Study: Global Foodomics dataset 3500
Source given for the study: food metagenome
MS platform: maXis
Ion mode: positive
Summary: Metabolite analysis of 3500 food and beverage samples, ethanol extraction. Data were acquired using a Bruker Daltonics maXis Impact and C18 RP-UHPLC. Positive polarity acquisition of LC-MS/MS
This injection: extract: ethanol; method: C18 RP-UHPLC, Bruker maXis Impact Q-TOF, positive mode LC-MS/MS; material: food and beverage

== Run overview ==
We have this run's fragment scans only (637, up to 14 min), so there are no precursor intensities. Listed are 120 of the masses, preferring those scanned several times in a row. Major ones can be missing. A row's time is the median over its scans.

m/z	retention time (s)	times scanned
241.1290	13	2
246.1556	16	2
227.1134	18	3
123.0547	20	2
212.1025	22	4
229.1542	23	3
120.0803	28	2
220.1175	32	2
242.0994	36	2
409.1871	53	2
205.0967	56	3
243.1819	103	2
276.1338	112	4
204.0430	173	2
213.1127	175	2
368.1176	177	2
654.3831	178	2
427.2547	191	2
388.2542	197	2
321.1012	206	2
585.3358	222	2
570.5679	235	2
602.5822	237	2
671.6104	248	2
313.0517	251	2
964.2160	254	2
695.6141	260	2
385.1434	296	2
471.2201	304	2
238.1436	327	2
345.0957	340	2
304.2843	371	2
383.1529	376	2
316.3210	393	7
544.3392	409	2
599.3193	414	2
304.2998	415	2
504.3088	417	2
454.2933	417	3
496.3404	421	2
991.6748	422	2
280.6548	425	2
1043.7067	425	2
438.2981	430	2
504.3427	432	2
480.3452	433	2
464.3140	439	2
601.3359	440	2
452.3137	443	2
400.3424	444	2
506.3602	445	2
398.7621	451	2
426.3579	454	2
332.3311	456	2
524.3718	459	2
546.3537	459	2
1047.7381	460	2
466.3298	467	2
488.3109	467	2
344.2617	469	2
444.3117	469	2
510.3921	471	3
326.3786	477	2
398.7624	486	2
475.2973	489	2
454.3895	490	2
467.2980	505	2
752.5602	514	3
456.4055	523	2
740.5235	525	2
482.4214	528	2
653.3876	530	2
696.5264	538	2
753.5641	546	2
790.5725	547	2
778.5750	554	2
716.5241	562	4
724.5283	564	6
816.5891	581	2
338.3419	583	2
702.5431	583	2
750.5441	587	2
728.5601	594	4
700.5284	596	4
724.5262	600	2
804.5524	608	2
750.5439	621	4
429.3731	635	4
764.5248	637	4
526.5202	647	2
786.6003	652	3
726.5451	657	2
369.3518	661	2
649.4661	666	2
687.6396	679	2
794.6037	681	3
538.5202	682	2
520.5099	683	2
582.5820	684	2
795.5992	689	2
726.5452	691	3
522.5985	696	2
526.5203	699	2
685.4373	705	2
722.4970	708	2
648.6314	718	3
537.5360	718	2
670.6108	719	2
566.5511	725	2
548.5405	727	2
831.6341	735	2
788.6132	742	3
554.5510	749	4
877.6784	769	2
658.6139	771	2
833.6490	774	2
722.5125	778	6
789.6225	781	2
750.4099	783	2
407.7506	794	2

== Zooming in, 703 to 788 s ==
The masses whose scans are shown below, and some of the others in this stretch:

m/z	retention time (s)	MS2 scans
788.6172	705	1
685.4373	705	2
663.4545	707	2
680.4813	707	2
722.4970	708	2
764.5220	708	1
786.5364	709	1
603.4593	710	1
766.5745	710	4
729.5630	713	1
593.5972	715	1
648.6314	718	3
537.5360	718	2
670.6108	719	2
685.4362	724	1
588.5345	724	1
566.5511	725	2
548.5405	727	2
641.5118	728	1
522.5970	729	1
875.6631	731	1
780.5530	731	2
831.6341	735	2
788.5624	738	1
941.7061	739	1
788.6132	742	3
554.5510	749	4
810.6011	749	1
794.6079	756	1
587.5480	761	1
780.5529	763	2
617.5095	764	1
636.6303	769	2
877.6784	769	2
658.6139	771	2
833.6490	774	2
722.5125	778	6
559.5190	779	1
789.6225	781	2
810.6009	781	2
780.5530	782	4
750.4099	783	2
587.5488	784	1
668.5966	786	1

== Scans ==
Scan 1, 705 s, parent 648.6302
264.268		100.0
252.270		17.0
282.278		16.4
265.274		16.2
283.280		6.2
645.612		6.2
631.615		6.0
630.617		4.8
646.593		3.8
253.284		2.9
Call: Fragments are those of a ceramide. Mass fits Cer 18:1;O2/24:1, C42H81NO3, as [M+H]+.
Peak formulas, by exact mass:
  630.617 = C42H80NO2+ (H2O lost)
  282.278 = C18H36NO+
  264.268 = C18H34N+

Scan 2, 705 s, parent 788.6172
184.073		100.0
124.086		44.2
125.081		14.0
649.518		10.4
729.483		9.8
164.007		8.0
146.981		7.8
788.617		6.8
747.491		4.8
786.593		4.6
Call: Lipid PC 36:1 (C44H86NO8P, [M+H]+); chains and positions are not fixed.
Peak formulas, by exact mass:
  788.617 = C44H87NO8P+ precursor
  649.518 = C36H74O7P+

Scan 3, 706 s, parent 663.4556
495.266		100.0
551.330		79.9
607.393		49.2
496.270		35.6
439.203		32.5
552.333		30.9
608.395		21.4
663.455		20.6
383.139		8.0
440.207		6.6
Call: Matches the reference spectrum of Tris(2,4-di-tert-butylphenyl)phosphate. Formula C42H63O4P, ion [M+H]+, structure C(C)(C)(C)c1cc(C(C)(C)C)ccc1OP(=O)(Oc1ccc(C(C)(C)C)cc1C(C)(C)C)Oc1ccc(C(C)(C)C)cc1C(C)(C)C. Compound class: Organic acids and derivatives / Organic phosphoric acids and derivatives.
Peak formulas, by exact mass:
  663.455 = C42H64O4P+ precursor
  607.393 = C38H56O4P+ (C4H8 lost)
  495.266 = C30H40O4P+
  439.203 = C26H32O4P+
  383.139 = C22H24O4P+

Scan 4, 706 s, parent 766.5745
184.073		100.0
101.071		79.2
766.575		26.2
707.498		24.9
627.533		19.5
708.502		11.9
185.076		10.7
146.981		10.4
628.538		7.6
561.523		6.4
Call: Ion formula C44H81NO7P+; adduct and structure open. Likely class: Glycerophospholipids.
Peak formulas, by exact mass:
  766.575 = C44H81NO7P+ precursor
  707.498 = C41H72O7P+ (C3H9N lost)
  627.533 = C41H71O4+
  561.523 = C37H69O3+

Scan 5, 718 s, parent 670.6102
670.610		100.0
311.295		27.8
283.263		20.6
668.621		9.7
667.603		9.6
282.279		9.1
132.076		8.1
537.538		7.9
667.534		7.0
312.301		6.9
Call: This mass peaks at the same time as that of scan 1, and the two masses fit one molecule, C42H81NO3, as [M+H]+ there and [M+Na]+ here. Lipid Cer 42:2;O2 (C42H81NO3, [M+Na]+); chains and positions are not fixed. Another ion of the same compound would help confirm this.
Peak formulas, by exact mass:
  670.610 = C42H81NNaO3+ precursor
  311.295 = C20H39O2+
  283.263 = C18H35O2+
  282.279 = C18H36NO+

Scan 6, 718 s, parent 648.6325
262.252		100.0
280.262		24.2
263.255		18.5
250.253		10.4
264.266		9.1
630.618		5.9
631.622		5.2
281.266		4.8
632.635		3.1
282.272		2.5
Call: C42H82NO3+; most likely C42H81NO3 as [M+H]+. No structure assigned.
Peak formulas, by exact mass:
  630.618 = C42H80NO2+ (H2O lost)
  280.262 = C18H34NO+
  262.252 = C18H32N+
  250.253 = C17H32N+

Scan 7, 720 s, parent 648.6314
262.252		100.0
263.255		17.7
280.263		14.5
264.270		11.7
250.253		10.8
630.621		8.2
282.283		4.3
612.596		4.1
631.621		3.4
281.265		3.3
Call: C42H82NO3+; most likely C42H81NO3 as [M+H]+. No structure assigned. A better scan would help confirm this.
Peak formulas, by exact mass:
  280.263 = C18H34NO+
  262.252 = C18H32N+
  250.253 = C17H32N+

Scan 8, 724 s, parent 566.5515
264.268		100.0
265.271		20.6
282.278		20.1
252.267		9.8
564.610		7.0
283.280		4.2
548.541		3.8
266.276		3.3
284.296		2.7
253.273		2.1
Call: Cer 18:1;O2/18:0, C36H71NO3, [M+H]+; ceramide by its class-specific fragments.
Peak formulas, by exact mass:
  282.278 = C18H36NO+
  264.268 = C18H34N+
  252.267 = C17H34N+

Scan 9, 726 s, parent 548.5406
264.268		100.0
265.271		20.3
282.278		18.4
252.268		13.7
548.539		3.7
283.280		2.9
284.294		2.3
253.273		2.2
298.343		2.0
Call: Comes out with scan 8, and together they fit one molecule, C36H71NO3, as [M+H]+ there and [M+H-H2O]+ here. Level 3: Cer 18:1;O2/18:0 | C36H71NO3 | [M+H-H2O]+.
Peak formulas, by exact mass:
  548.539 = C36H70NO2+ precursor
  282.278 = C18H36NO+
  264.268 = C18H34N+
  252.268 = C17H34N+

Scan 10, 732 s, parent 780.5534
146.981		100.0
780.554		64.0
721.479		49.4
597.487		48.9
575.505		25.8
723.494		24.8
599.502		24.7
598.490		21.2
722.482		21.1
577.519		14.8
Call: C42H80NNaO8P+; most likely C42H80NO8P as [M+Na]+. No structure assigned. Likely class: Glycerophospholipids.
Peak formulas, by exact mass:
  780.554 = C42H80NNaO8P+ precursor
  723.494 = C39H73NaO8P+ (C3H7N lost)
  721.479 = C39H71NaO8P+ (C3H9N lost)
  577.519 = C37H69O4+
  146.981 = C2H5NaO4P+

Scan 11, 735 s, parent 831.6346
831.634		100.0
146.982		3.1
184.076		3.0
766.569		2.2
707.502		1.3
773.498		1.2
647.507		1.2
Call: Tentative composition C47H89N2NaO6P+.
Peak formulas, by exact mass:
  831.634 = C47H89N2NaO6P+ precursor
  146.982 = C2H5NaO4P+

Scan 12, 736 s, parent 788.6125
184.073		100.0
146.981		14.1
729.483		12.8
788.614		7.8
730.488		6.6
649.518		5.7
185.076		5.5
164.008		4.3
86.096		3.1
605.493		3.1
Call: Tentative composition C44H87NO8P+. Another ion of the same compound would help confirm this.
Peak formulas, by exact mass:
  788.614 = C44H87NO8P+ precursor
  649.518 = C36H74O7P+

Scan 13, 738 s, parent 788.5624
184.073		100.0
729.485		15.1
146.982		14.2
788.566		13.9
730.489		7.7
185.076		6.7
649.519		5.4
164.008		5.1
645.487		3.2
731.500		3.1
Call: Tentative composition C44H80NNaO7P+. Likely class: Glycerophospholipids.
Peak formulas, by exact mass:
  729.485 = C41H71NaO7P+ (C3H9N lost)
  164.008 = C2H8NNaO4P+
  146.982 = C2H5NaO4P+

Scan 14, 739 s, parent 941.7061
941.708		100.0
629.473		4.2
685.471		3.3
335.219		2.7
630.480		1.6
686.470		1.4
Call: C55H98NaO10+; most likely C55H98O10 as [M+Na]+. No structure assigned. Likely class: Glycerolipids.
Peak formulas, by exact mass:
  941.708 = C55H98NaO10+ precursor
  686.470 = C39H67NaO8+•

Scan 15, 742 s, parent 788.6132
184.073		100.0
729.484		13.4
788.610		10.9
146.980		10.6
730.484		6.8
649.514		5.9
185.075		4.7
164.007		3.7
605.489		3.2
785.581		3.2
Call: Tentative composition C44H87NO8P+. A better scan would help confirm this.
Peak formulas, by exact mass:
  788.610 = C44H87NO8P+ precursor
  649.514 = C36H74O7P+

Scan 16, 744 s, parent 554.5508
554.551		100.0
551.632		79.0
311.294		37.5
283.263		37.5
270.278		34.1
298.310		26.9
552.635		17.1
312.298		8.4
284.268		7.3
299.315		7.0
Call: Ion formula C35H72NO3+; adduct and structure open.
Peak formulas, by exact mass:
  554.551 = C35H72NO3+ precursor
  311.294 = C20H39O2+
  298.310 = C19H40NO+
  283.263 = C18H35O2+
  270.278 = C17H36NO+

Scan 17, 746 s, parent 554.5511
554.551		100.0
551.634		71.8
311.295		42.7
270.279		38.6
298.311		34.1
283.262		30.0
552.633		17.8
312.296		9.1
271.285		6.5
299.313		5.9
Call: Ion formula C35H72NO3+; adduct and structure open.
Peak formulas, by exact mass:
  554.551 = C35H72NO3+ precursor
  311.295 = C20H39O2+
  298.311 = C19H40NO+
  283.262 = C18H35O2+
  270.279 = C17H36NO+

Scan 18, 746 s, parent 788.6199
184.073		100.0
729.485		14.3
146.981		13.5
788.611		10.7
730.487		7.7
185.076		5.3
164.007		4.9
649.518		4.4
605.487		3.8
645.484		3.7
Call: C44H87NO8P+; most likely C44H86NO8P as [M+H]+. No structure assigned. Likely class: Glycerophospholipids.
Peak formulas, by exact mass:
  788.611 = C44H87NO8P+ precursor
  649.518 = C36H74O7P+

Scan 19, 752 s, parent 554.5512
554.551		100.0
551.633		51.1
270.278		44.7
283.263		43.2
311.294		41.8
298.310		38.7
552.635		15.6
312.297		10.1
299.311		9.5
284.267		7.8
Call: Ion formula C35H72NO3+; adduct and structure open.
Peak formulas, by exact mass:
  554.551 = C35H72NO3+ precursor
  311.294 = C20H39O2+
  298.310 = C19H40NO+
  283.263 = C18H35O2+
  270.278 = C17H36NO+

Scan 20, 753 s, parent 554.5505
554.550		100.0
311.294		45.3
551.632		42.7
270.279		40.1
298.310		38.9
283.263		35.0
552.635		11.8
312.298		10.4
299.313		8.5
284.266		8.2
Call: Ion formula C35H72NO3+; adduct and structure open.
Peak formulas, by exact mass:
  554.550 = C35H72NO3+ precursor
  311.294 = C20H39O2+
  298.310 = C19H40NO+
  283.263 = C18H35O2+
  270.279 = C17H36NO+

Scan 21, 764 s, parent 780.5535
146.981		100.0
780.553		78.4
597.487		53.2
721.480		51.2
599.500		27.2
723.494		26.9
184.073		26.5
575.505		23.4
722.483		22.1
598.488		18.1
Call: C42H80NNaO8P+; most likely C42H80NO8P as [M+Na]+. No structure assigned. Likely class: Glycerophospholipids.
Peak formulas, by exact mass:
  780.553 = C42H80NNaO8P+ precursor
  723.494 = C39H73NaO8P+ (C3H7N lost)
  597.487 = C39H65O4+
  146.981 = C2H5NaO4P+

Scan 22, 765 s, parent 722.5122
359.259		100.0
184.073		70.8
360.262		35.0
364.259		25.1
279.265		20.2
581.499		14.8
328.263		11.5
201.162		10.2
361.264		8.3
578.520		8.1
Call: Ion formula C41H73NO7P+; adduct and structure open. Likely class: Glycerophospholipids.
Peak formulas, by exact mass:
  364.259 = C18H39NO4P+
  328.263 = C22H34NO+

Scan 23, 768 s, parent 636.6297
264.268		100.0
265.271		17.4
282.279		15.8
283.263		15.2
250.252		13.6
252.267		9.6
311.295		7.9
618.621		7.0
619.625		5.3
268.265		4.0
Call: The fragments point to ceramide: Cer 18:1;O2/23:0, C41H81NO3, [M+H]+.
Peak formulas, by exact mass:
  311.295 = C20H39O2+
  283.263 = C18H35O2+
  282.279 = C18H36NO+
  264.268 = C18H34N+
  252.267 = C17H34N+
  250.252 = C17H32N+

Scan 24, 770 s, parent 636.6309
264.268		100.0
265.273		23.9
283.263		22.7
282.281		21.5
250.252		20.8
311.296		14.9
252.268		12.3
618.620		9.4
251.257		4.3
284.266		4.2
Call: Level 3: Cer 18:1;O2/23:0 | C41H81NO3 | [M+H]+.
Peak formulas, by exact mass:
  283.263 = C18H35O2+
  264.268 = C18H34N+
  252.268 = C17H34N+
  250.252 = C17H32N+

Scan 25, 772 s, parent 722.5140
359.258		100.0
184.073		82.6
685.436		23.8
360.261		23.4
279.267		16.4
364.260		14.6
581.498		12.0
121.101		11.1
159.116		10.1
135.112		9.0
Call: Ion formula C41H73NO7P+; adduct and structure open. Likely class: Glycerophospholipids.
Peak formulas, by exact mass:
  364.260 = C18H39NO4P+
  359.258 = C23H35O3+
  279.267 = C19H35O+
  159.116 = C12H15+
  121.101 = C9H13+

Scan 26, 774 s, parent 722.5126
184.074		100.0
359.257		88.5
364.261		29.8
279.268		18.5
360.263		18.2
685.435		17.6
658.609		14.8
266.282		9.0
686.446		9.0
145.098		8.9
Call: Ion formula C41H73NO7P+; adduct and structure open. Likely class: Glycerophospholipids.
Peak formulas, by exact mass:
  359.257 = C23H35O3+
  279.268 = C19H35O+

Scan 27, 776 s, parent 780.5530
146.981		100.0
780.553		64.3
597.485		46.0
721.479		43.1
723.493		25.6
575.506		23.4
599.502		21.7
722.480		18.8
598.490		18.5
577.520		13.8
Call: C42H80NNaO8P+; most likely C42H80NO8P as [M+Na]+. No structure assigned. Likely class: Glycerophospholipids.
Peak formulas, by exact mass:
  723.493 = C39H73NaO8P+ (C3H7N lost)
  721.479 = C39H71NaO8P+ (C3H9N lost)
  575.506 = C40H65NO+•
  146.981 = C2H5NaO4P+

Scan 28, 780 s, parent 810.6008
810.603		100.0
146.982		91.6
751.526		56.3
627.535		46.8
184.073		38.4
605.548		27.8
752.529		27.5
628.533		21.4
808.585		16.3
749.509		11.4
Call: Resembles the [M+Na]+ spectrum of PC 34:1 (m/z 782.5670); the precursor differs by +C2H4. (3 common, 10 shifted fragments) Formula C44H86NO8P, [M+Na]+. Likely change: C2H4 more (chain two carbons longer, or two methyls). The scaffold is a hypothesis.
Peak formulas, by exact mass:
  810.603 = C44H86NNaO8P+ precursor
  751.526 = C41H77NaO8P+ (C3H9N lost)
  627.535 = C41H71O4+
  146.982 = C2H5NaO4P+

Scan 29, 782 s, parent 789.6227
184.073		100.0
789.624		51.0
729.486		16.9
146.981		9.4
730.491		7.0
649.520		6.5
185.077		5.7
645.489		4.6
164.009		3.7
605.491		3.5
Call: A weak lead: PC 36:1, C44H86NO8P, [M+H]+. The selected precursor is its M+1 isotope peak.

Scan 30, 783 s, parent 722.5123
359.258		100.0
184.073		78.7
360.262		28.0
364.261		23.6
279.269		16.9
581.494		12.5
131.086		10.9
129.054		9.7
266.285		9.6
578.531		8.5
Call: Ion formula C41H73NO7P+; adduct and structure open. Likely class: Glycerophospholipids.
Peak formulas, by exact mass:
  581.494 = C39H65O3+
  578.531 = C40H68NO+
  359.258 = C23H35O3+
  279.269 = C19H35O+
  131.086 = C10H11+
  129.054 = C6H9O3+

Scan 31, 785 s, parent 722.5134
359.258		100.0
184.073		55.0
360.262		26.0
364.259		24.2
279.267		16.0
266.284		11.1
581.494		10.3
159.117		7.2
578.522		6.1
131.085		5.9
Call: Ion formula C41H73NO7P+; adduct and structure open. Likely class: Glycerophospholipids.
Peak formulas, by exact mass:
  581.494 = C39H65O3+
  364.259 = C18H39NO4P+
  359.258 = C23H35O3+
  279.267 = C19H35O+
  266.284 = C18H36N+
  159.117 = C12H15+
  131.085 = C10H11+

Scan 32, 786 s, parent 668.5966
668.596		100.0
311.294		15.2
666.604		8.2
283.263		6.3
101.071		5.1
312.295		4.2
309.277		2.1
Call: Lipid Cer 42:3;O2 (C42H79NO3, [M+Na]+); chains and positions are not fixed. Another ion of the same compound would help confirm this.
Peak formulas, by exact mass:
  668.596 = C42H79NNaO3+ precursor
  311.294 = C20H39O2+
  283.263 = C18H35O2+

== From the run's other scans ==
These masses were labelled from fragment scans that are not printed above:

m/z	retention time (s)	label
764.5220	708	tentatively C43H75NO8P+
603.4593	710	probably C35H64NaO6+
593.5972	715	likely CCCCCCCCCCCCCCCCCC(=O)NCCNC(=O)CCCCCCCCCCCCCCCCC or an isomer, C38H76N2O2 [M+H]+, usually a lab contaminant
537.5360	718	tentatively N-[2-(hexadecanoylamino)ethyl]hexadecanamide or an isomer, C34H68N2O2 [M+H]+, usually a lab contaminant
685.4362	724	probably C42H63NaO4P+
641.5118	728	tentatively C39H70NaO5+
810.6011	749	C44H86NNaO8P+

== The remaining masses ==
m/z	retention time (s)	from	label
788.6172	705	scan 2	PC 36:1, C44H86NO8P [M+H]+
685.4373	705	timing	probably [M+Na]+ of the molecule that gives 663.4545 (putatively Tris(2,4-di-tert-butylphenyl)phosphate), usually a lab contaminant
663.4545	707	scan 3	putatively Tris(2,4-di-tert-butylphenyl)phosphate, C42H63O4P [M+H]+, usually a lab contaminant
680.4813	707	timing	probably [M+NH4]+ of the molecule that gives 663.4545 (putatively Tris(2,4-di-tert-butylphenyl)phosphate), usually a lab contaminant
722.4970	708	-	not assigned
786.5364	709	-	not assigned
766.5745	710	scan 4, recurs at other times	C44H81NO7P+ (perhaps background, or a peak's tail)
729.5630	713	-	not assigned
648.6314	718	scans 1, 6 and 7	Cer 18:1;O2/24:1, C42H81NO3 [M+H]+
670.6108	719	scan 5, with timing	probably [M+Na]+ of the molecule that gives 648.6314 (Cer 18:1;O2/24:1)
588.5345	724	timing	probably [M+Na]+ of the molecule that gives 566.5511 (Cer 18:1;O2/18:0)
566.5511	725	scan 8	Cer 18:1;O2/18:0, C36H71NO3 [M+H]+
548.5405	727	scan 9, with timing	probably [M+H-H2O]+ of the molecule that gives 566.5511 (Cer 18:1;O2/18:0)
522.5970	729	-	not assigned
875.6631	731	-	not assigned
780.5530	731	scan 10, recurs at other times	probably C42H80NO8P [M+Na]+ (perhaps background, or a peak's tail)
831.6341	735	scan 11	tentatively C47H89N2NaO6P+
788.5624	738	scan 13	tentatively C44H80NNaO7P+
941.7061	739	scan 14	probably C55H98O10 [M+Na]+
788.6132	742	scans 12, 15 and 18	probably C44H86NO8P [M+H]+
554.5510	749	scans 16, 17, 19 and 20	C35H72NO3+
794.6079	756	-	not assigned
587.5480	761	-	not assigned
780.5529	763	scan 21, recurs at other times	probably C42H80NO8P [M+Na]+ (perhaps background, or a peak's tail)
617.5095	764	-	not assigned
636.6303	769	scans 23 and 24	Cer 18:1;O2/23:0, C41H81NO3 [M+H]+
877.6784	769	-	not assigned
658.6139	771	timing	probably [M+Na]+ of the molecule that gives 636.6303 (Cer 18:1;O2/23:0)
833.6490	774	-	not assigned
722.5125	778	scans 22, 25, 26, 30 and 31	C41H73NO7P+
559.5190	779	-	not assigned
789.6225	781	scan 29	perhaps an isotope peak of C44H87NO8P+
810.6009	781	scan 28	probably C44H86NO8P [M+Na]+
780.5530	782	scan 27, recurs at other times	probably C42H80NO8P [M+Na]+ (perhaps background, or a peak's tail)
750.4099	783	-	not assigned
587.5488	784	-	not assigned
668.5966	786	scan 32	likely Cer 42:3;O2, C42H79NO3 [M+Na]+

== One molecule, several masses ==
- At 707 s, 3 masses probably come from one molecule, putatively Tris(2,4-di-tert-butylphenyl)phosphate (C42H63O4P), usually a lab contaminant: 663.4545 [M+H]+, 685.4373 [M+Na]+ and 680.4813 [M+NH4]+.
- At 718 s, 2 masses probably come from one molecule, Cer 18:1;O2/24:1 (C42H81NO3): 648.6314 [M+H]+ and 670.6108 [M+Na]+.
- At 725 s, 3 masses probably come from one molecule, Cer 18:1;O2/18:0 (C36H71NO3): 566.5511 [M+H]+, 588.5345 [M+Na]+ and 548.5405 [M+H-H2O]+.
- At 769 s, 2 masses probably come from one molecule, Cer 18:1;O2/23:0 (C41H81NO3): 636.6303 [M+H]+ and 658.6139 [M+Na]+.